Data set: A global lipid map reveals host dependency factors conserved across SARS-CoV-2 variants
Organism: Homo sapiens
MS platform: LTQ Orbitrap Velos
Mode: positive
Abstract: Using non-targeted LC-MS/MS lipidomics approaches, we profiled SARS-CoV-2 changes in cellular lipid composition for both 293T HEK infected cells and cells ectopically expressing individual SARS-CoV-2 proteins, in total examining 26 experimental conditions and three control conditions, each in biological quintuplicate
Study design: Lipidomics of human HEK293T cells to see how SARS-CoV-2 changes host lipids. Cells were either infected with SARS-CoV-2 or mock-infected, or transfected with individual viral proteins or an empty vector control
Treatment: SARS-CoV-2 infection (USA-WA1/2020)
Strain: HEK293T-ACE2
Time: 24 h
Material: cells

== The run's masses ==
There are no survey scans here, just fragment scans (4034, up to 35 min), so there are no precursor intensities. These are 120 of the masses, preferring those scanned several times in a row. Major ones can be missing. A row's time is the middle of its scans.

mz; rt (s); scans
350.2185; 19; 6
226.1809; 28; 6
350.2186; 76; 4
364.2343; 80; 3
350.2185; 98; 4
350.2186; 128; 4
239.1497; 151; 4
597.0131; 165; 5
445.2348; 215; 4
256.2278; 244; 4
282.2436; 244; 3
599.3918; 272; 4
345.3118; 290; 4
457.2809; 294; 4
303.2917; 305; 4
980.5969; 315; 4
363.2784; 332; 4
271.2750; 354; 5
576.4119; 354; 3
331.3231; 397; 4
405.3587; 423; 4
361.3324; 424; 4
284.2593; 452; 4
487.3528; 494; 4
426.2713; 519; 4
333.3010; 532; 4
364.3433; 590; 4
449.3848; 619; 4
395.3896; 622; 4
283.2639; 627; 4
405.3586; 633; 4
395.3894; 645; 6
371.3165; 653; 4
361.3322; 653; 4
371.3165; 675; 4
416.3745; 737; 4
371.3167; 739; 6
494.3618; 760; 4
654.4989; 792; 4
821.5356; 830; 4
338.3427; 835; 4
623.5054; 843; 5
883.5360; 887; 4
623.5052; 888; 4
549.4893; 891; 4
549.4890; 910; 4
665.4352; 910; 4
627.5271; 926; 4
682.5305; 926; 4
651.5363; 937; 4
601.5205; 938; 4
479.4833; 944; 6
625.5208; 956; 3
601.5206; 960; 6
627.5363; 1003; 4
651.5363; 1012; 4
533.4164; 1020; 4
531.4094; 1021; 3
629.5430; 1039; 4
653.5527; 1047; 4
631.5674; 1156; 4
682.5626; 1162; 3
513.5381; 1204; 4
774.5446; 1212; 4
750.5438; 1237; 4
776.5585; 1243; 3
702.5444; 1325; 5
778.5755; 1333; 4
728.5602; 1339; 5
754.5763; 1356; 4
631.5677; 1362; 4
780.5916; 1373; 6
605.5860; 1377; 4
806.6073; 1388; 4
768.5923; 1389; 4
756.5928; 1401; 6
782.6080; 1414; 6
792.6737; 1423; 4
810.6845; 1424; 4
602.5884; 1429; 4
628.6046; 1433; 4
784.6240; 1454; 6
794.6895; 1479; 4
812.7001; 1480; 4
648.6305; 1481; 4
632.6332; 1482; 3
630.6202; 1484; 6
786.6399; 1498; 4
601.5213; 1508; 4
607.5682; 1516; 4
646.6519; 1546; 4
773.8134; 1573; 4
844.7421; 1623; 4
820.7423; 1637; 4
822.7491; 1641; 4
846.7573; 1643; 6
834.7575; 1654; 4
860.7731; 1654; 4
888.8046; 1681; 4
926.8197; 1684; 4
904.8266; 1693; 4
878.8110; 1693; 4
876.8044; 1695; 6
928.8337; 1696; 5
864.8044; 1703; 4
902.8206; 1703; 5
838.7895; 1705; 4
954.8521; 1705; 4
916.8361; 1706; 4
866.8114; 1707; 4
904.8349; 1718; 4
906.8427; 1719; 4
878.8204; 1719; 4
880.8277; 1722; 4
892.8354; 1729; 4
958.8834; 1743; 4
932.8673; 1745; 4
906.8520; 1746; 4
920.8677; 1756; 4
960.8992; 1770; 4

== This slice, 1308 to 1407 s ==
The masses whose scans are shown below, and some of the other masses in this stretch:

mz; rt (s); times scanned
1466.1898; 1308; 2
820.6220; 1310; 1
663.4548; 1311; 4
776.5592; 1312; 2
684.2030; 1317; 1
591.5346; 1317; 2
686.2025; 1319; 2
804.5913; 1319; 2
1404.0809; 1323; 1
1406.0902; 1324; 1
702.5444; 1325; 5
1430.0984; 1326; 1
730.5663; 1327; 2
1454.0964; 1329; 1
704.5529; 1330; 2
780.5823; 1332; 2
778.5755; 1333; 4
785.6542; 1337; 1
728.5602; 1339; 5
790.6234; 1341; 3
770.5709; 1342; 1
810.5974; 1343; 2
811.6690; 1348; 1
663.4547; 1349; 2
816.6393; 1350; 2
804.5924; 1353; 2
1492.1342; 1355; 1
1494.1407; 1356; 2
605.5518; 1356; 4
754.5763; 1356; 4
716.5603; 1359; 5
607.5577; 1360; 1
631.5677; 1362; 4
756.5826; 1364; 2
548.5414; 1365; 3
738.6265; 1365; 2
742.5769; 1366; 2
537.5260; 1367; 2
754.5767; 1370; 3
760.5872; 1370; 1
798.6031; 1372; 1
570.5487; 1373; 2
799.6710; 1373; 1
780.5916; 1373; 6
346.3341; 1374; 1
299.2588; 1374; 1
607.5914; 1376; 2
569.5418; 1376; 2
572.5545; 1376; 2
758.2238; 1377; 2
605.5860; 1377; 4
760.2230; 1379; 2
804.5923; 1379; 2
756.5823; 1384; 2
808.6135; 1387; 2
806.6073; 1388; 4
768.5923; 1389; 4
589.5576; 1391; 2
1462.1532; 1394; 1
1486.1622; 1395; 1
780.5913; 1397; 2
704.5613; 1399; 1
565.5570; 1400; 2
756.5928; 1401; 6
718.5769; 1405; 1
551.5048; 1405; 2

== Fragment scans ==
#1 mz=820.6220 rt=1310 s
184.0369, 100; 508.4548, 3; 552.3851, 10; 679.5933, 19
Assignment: Likely the lipid PC O-40:6 (C48H86NO7P, [M+H]+). This scan alone may not settle the call.
Peak formulas, by exact mass: 184.0369 C4H11NO5P+; 552.3851 C31H55NO5P+; 679.5933 C45H77NO3+•

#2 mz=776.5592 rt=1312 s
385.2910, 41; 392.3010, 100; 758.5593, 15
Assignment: Best ion formula, uncertain: C45H79NO7P+.

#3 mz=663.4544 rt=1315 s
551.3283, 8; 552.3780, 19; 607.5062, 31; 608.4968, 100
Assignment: Composition C42H64O4P+; not identified further. This scan alone may not settle the call. Some main peaks are unassigned, so the spectrum may be mixed.

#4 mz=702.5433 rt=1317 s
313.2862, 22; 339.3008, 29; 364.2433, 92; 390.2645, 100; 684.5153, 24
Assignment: Best ion formula, uncertain: C39H77NO7P+. This scan alone may not settle the call.

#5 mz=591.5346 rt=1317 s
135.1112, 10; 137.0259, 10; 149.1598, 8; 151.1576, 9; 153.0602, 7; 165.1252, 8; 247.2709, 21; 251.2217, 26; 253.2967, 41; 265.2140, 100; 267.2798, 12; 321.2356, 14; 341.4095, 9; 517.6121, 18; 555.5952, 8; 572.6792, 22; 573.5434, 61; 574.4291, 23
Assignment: Best ion formula, uncertain: C38H71O4+. This scan alone may not settle the call. Some main peaks are unassigned, so the spectrum may be mixed.

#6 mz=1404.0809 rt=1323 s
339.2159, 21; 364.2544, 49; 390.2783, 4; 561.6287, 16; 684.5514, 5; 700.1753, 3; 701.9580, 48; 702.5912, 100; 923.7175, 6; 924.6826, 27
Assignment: Best ion formula, uncertain: C78H153N2O14P2+. Another ion of the same compound would help confirm this. Some main peaks are unassigned, so the spectrum may be mixed.

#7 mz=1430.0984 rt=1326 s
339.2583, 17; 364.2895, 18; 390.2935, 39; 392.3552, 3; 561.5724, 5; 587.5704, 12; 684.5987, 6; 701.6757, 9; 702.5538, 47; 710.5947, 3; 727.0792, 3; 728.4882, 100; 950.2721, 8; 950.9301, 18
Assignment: Composition C78H156N2NaO14P2+; not identified further. Another ion of the same compound would help confirm this. Some main peaks are unassigned, so the spectrum may be mixed.

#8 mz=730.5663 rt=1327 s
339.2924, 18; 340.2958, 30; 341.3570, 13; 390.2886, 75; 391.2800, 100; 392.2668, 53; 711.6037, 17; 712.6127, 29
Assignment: Best ion formula, uncertain: C41H79NO7P+. The selected precursor is its M+2 isotope peak.

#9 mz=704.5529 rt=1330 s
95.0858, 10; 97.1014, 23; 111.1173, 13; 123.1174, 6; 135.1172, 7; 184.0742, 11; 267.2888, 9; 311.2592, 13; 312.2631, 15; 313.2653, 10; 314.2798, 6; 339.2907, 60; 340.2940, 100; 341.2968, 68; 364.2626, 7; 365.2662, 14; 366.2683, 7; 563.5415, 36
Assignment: By mass alone: 135.1172 C10H15+, 123.1174 C9H15+, 111.1173 C8H15+, 97.1014 C7H13+, 95.0858 C7H11+.

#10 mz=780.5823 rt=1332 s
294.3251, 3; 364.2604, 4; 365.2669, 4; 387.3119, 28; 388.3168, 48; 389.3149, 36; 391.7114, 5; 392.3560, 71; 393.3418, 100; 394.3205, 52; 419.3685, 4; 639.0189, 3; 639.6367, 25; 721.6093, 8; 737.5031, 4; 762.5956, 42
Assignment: Best ion formula, uncertain: C45H81NO7P+. The selected precursor is its M+2 isotope peak.

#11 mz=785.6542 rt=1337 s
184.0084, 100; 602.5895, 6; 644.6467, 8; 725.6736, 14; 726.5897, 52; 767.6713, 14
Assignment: Best ion formula, uncertain: C45H90N2O6P+.
Peak formulas, by exact mass: 602.5895 C40H76NO2+ (loss of C5H14NO4P)

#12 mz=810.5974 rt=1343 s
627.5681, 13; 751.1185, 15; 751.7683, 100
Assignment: Best ion formula, uncertain: C44H86NNaO8P+. This scan alone may not settle the call. Some main peaks are unassigned, so the spectrum may be mixed.

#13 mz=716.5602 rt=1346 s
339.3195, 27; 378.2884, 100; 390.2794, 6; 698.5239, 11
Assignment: Best ion formula, uncertain: C40H79NO7P+.

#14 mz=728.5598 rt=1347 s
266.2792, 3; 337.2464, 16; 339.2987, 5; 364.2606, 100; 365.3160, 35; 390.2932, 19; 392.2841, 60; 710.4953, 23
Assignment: Composition C41H79NO7P+; not identified further. This scan alone may not settle the call.

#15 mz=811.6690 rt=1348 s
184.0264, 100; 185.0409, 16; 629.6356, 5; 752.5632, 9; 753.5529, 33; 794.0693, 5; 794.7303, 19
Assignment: Best ion formula, uncertain: C47H92N2O6P+. This scan alone may not settle the call.

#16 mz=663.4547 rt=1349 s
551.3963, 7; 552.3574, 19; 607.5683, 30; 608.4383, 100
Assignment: [M+H]+ of C42H63O4P, probably Tris(2,4-di-tert-butylphenyl)phosphate, CC(C)(C)c1ccc(OP(=O)(Oc2ccc(C(C)(C)C)cc2C(C)(C)C)Oc2ccc(C(C)(C)C)cc2C(C)(C)C)c(C(C)(C)C)c1. Class: Organic phosphoric acids and derivatives. This scan alone may not settle the call.
Structure candidates for C42H63O4P [M+H]+, most likely first: Tris(2,4-di-tert-butylphenyl)phosphate, CC(C)(C)c1ccc(OP(=O)(Oc2ccc(C(C)(C)C)cc2C(C)(C)C)Oc2ccc(C(C)(C)C)cc2C(C)(C)C)c(C(C)(C)C)c1, p=0.77; something else, p=0.23
Peak formulas, by exact mass: 608.4383 C39H61O3P+•

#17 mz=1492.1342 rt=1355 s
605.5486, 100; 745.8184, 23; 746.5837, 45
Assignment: Best ion formula, uncertain: C82H161N2O16P2+. Another ion of the same compound would help confirm this. Some main peaks are unassigned, so the spectrum may be mixed.

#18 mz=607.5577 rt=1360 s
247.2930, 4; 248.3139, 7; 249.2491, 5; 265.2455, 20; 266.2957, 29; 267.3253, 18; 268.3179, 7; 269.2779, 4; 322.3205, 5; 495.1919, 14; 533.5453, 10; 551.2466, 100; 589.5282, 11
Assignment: Best ion formula, uncertain: C39H73O4+. The selected precursor is its M+2 isotope peak.

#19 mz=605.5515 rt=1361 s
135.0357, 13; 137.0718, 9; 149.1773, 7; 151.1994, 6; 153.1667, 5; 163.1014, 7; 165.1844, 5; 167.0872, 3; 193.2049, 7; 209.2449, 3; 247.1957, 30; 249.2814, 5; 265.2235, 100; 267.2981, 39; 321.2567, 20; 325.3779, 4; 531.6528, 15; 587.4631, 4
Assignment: Composition C39H73O4+; not identified further. This scan alone may not settle the call. Some main peaks are unassigned, so the spectrum may be mixed.

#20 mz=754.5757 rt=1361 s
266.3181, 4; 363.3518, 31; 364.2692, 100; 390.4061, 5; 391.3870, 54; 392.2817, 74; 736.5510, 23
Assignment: Best ion formula, uncertain: C43H81NO7P+.

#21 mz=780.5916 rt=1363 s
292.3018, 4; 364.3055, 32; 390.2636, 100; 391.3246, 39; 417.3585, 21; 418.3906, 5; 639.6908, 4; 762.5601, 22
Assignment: Best ion formula, uncertain: C45H83NO7P+.

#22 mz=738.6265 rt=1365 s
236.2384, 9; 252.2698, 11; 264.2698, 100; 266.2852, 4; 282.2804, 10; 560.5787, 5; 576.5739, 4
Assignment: Likely the lipid HexCer 38:1;O2 (C44H85NO8, [M+H-H2O]+).
Peak formulas, by exact mass: 236.2384 C16H30N+; 252.2698 C17H34N+; 264.2698 C18H34N+; 282.2804 C18H36NO+; 560.5787 C38H74NO+ (loss of C6H10O6)

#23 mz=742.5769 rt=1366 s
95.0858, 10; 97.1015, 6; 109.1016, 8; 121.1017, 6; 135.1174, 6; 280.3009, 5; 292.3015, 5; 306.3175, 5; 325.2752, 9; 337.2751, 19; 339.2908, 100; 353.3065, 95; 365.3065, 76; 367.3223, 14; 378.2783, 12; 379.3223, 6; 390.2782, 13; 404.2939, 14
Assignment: Best ion formula, uncertain: C42H81NO7P+.
Peak formulas, by exact mass: 95.0858 C7H11+; 97.1015 C7H13+; 109.1016 C8H13+; 121.1017 C9H13+; 135.1174 C10H15+; 280.3009 C19H38N+; 292.3015 C20H38N+; 306.3175 C21H40N+; 325.2752 C20H37O3+; 337.2751 C21H37O3+; 339.2908 C21H39O3+; 353.3065 C22H41O3+; 365.3065 C23H41O3+; 367.3223 C23H43O3+; 378.2783 C19H41NO4P+; 379.3223 C24H43O3+; 390.2782 C20H41NO4P+; 404.2939 C21H43NO4P+

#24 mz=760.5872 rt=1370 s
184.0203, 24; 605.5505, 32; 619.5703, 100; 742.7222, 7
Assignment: Lipid: PE 37:1 (C42H82NO8P, [M+H]+). Sum composition; the individual chains are not resolved.
Peak formulas, by exact mass: 605.5505 C39H73O4+ (loss of C3H10NO4P); 619.5703 C40H75O4+ (loss of C2H8NO4P)

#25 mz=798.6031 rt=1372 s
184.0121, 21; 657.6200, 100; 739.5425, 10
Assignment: Best ion formula, uncertain: C45H85NO8P+.
Peak formulas, by exact mass: 657.6200 C44H81O3+ (loss of CH4NO5P)

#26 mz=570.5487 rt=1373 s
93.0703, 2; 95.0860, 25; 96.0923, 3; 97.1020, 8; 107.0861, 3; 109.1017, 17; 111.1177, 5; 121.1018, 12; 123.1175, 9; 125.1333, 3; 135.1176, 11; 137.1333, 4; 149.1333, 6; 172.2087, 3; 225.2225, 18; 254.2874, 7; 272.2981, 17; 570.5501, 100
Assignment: Best ion formula, uncertain: C35H72NO4+. This scan alone may not settle the call.
Peak formulas, by exact mass: 93.0703 C7H9+; 95.0860 C7H11+; 97.1020 C7H13+; 107.0861 C8H11+; 109.1017 C8H13+; 111.1177 C8H15+; 121.1018 C9H13+; 123.1175 C9H15+; 125.1333 C9H17+; 135.1176 C10H15+; 137.1333 C10H17+; 149.1333 C11H17+; 225.2225 C15H29O+; 570.5501 precursor

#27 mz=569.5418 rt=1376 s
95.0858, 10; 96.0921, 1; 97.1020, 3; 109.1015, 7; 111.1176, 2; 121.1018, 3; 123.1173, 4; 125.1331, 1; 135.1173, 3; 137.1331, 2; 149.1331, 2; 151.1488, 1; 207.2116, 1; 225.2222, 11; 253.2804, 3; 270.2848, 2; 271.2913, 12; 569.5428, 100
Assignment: By mass alone: 151.1488 C11H19+, 149.1331 C11H17+, 137.1331 C10H17+, 135.1173 C10H15+, 125.1331 C9H17+, 123.1173 C9H15+, 121.1018 C9H13+, 111.1176 C8H15+, 109.1015 C8H13+, 97.1020 C7H13+, 95.0858 C7H11+.

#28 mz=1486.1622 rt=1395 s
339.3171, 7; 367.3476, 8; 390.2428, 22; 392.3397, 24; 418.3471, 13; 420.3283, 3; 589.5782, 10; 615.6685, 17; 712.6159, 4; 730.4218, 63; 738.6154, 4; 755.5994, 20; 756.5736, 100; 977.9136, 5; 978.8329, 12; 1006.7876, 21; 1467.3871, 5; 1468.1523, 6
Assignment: Best ion formula, uncertain: C82H164N2NaO14P2+. Another ion of the same compound would help confirm this. Some main peaks are unassigned, so the spectrum may be mixed.

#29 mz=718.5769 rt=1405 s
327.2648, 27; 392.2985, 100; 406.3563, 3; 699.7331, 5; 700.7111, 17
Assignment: Best ion formula, uncertain: C40H81NO7P+. This scan alone may not settle the call.

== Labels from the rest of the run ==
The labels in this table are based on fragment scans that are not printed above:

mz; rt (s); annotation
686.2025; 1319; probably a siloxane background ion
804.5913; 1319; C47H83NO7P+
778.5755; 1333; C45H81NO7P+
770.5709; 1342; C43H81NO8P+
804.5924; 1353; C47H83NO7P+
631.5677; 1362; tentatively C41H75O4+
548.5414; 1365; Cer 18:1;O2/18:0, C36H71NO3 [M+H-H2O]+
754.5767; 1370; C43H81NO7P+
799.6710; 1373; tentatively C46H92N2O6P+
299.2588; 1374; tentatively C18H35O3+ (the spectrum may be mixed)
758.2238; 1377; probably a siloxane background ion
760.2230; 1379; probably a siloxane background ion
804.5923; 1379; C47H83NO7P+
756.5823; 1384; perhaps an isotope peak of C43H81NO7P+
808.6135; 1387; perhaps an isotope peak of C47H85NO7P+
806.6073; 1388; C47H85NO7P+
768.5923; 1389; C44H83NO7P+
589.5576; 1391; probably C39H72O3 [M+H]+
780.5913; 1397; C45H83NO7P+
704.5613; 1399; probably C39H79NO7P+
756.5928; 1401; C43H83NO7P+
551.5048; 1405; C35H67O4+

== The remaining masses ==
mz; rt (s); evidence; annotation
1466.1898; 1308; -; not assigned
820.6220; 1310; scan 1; likely PC O-40:6, C48H86NO7P [M+H]+
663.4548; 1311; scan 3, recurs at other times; probably C42H64O4P+ (the spectrum may be mixed) (perhaps background, or a peak's tail)
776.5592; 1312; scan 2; tentatively C45H79NO7P+
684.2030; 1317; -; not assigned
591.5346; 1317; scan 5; tentatively C38H71O4+ (the spectrum may be mixed)
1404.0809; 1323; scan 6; tentatively C78H153N2O14P2+ (the spectrum may be mixed)
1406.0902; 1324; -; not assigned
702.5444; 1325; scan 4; tentatively C39H77NO7P+
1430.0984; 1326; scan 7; probably C78H156N2NaO14P2+ (the spectrum may be mixed)
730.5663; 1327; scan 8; perhaps an isotope peak of C41H79NO7P+
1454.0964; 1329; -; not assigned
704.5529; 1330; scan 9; not assigned
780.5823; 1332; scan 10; perhaps an isotope peak of C45H81NO7P+
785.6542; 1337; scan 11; tentatively C45H90N2O6P+
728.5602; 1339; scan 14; probably C41H79NO7P+
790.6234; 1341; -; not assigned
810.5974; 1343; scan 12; tentatively C44H86NNaO8P+ (the spectrum may be mixed)
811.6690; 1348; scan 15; tentatively C47H92N2O6P+
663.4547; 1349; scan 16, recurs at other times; likely Tris(2,4-di-tert-butylphenyl)phosphate, C42H63O4P [M+H]+, usually a lab contaminant (perhaps background, or a peak's tail)
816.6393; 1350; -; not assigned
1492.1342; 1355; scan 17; tentatively C82H161N2O16P2+ (the spectrum may be mixed)
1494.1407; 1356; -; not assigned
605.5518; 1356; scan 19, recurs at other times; probably C39H73O4+ (the spectrum may be mixed) (perhaps background, or a peak's tail)
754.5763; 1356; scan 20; tentatively C43H81NO7P+
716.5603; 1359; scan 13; tentatively C40H79NO7P+
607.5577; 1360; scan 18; perhaps an isotope peak of C39H73O4+
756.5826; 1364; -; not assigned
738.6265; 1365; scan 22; likely HexCer 38:1;O2, C44H85NO8 [M+H-H2O]+
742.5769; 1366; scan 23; tentatively C42H81NO7P+
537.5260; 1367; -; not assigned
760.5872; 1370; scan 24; PE 37:1, C42H82NO8P [M+H]+
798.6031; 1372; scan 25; tentatively C45H85NO8P+
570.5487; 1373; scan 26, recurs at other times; tentatively C35H72NO4+ (perhaps background, or a peak's tail)
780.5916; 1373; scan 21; tentatively C45H83NO7P+
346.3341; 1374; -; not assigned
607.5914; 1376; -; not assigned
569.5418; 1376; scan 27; not assigned
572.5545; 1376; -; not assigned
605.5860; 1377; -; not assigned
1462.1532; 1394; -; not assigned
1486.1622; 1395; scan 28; tentatively C82H164N2NaO14P2+ (the spectrum may be mixed)
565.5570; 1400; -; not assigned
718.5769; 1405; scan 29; tentatively C40H81NO7P+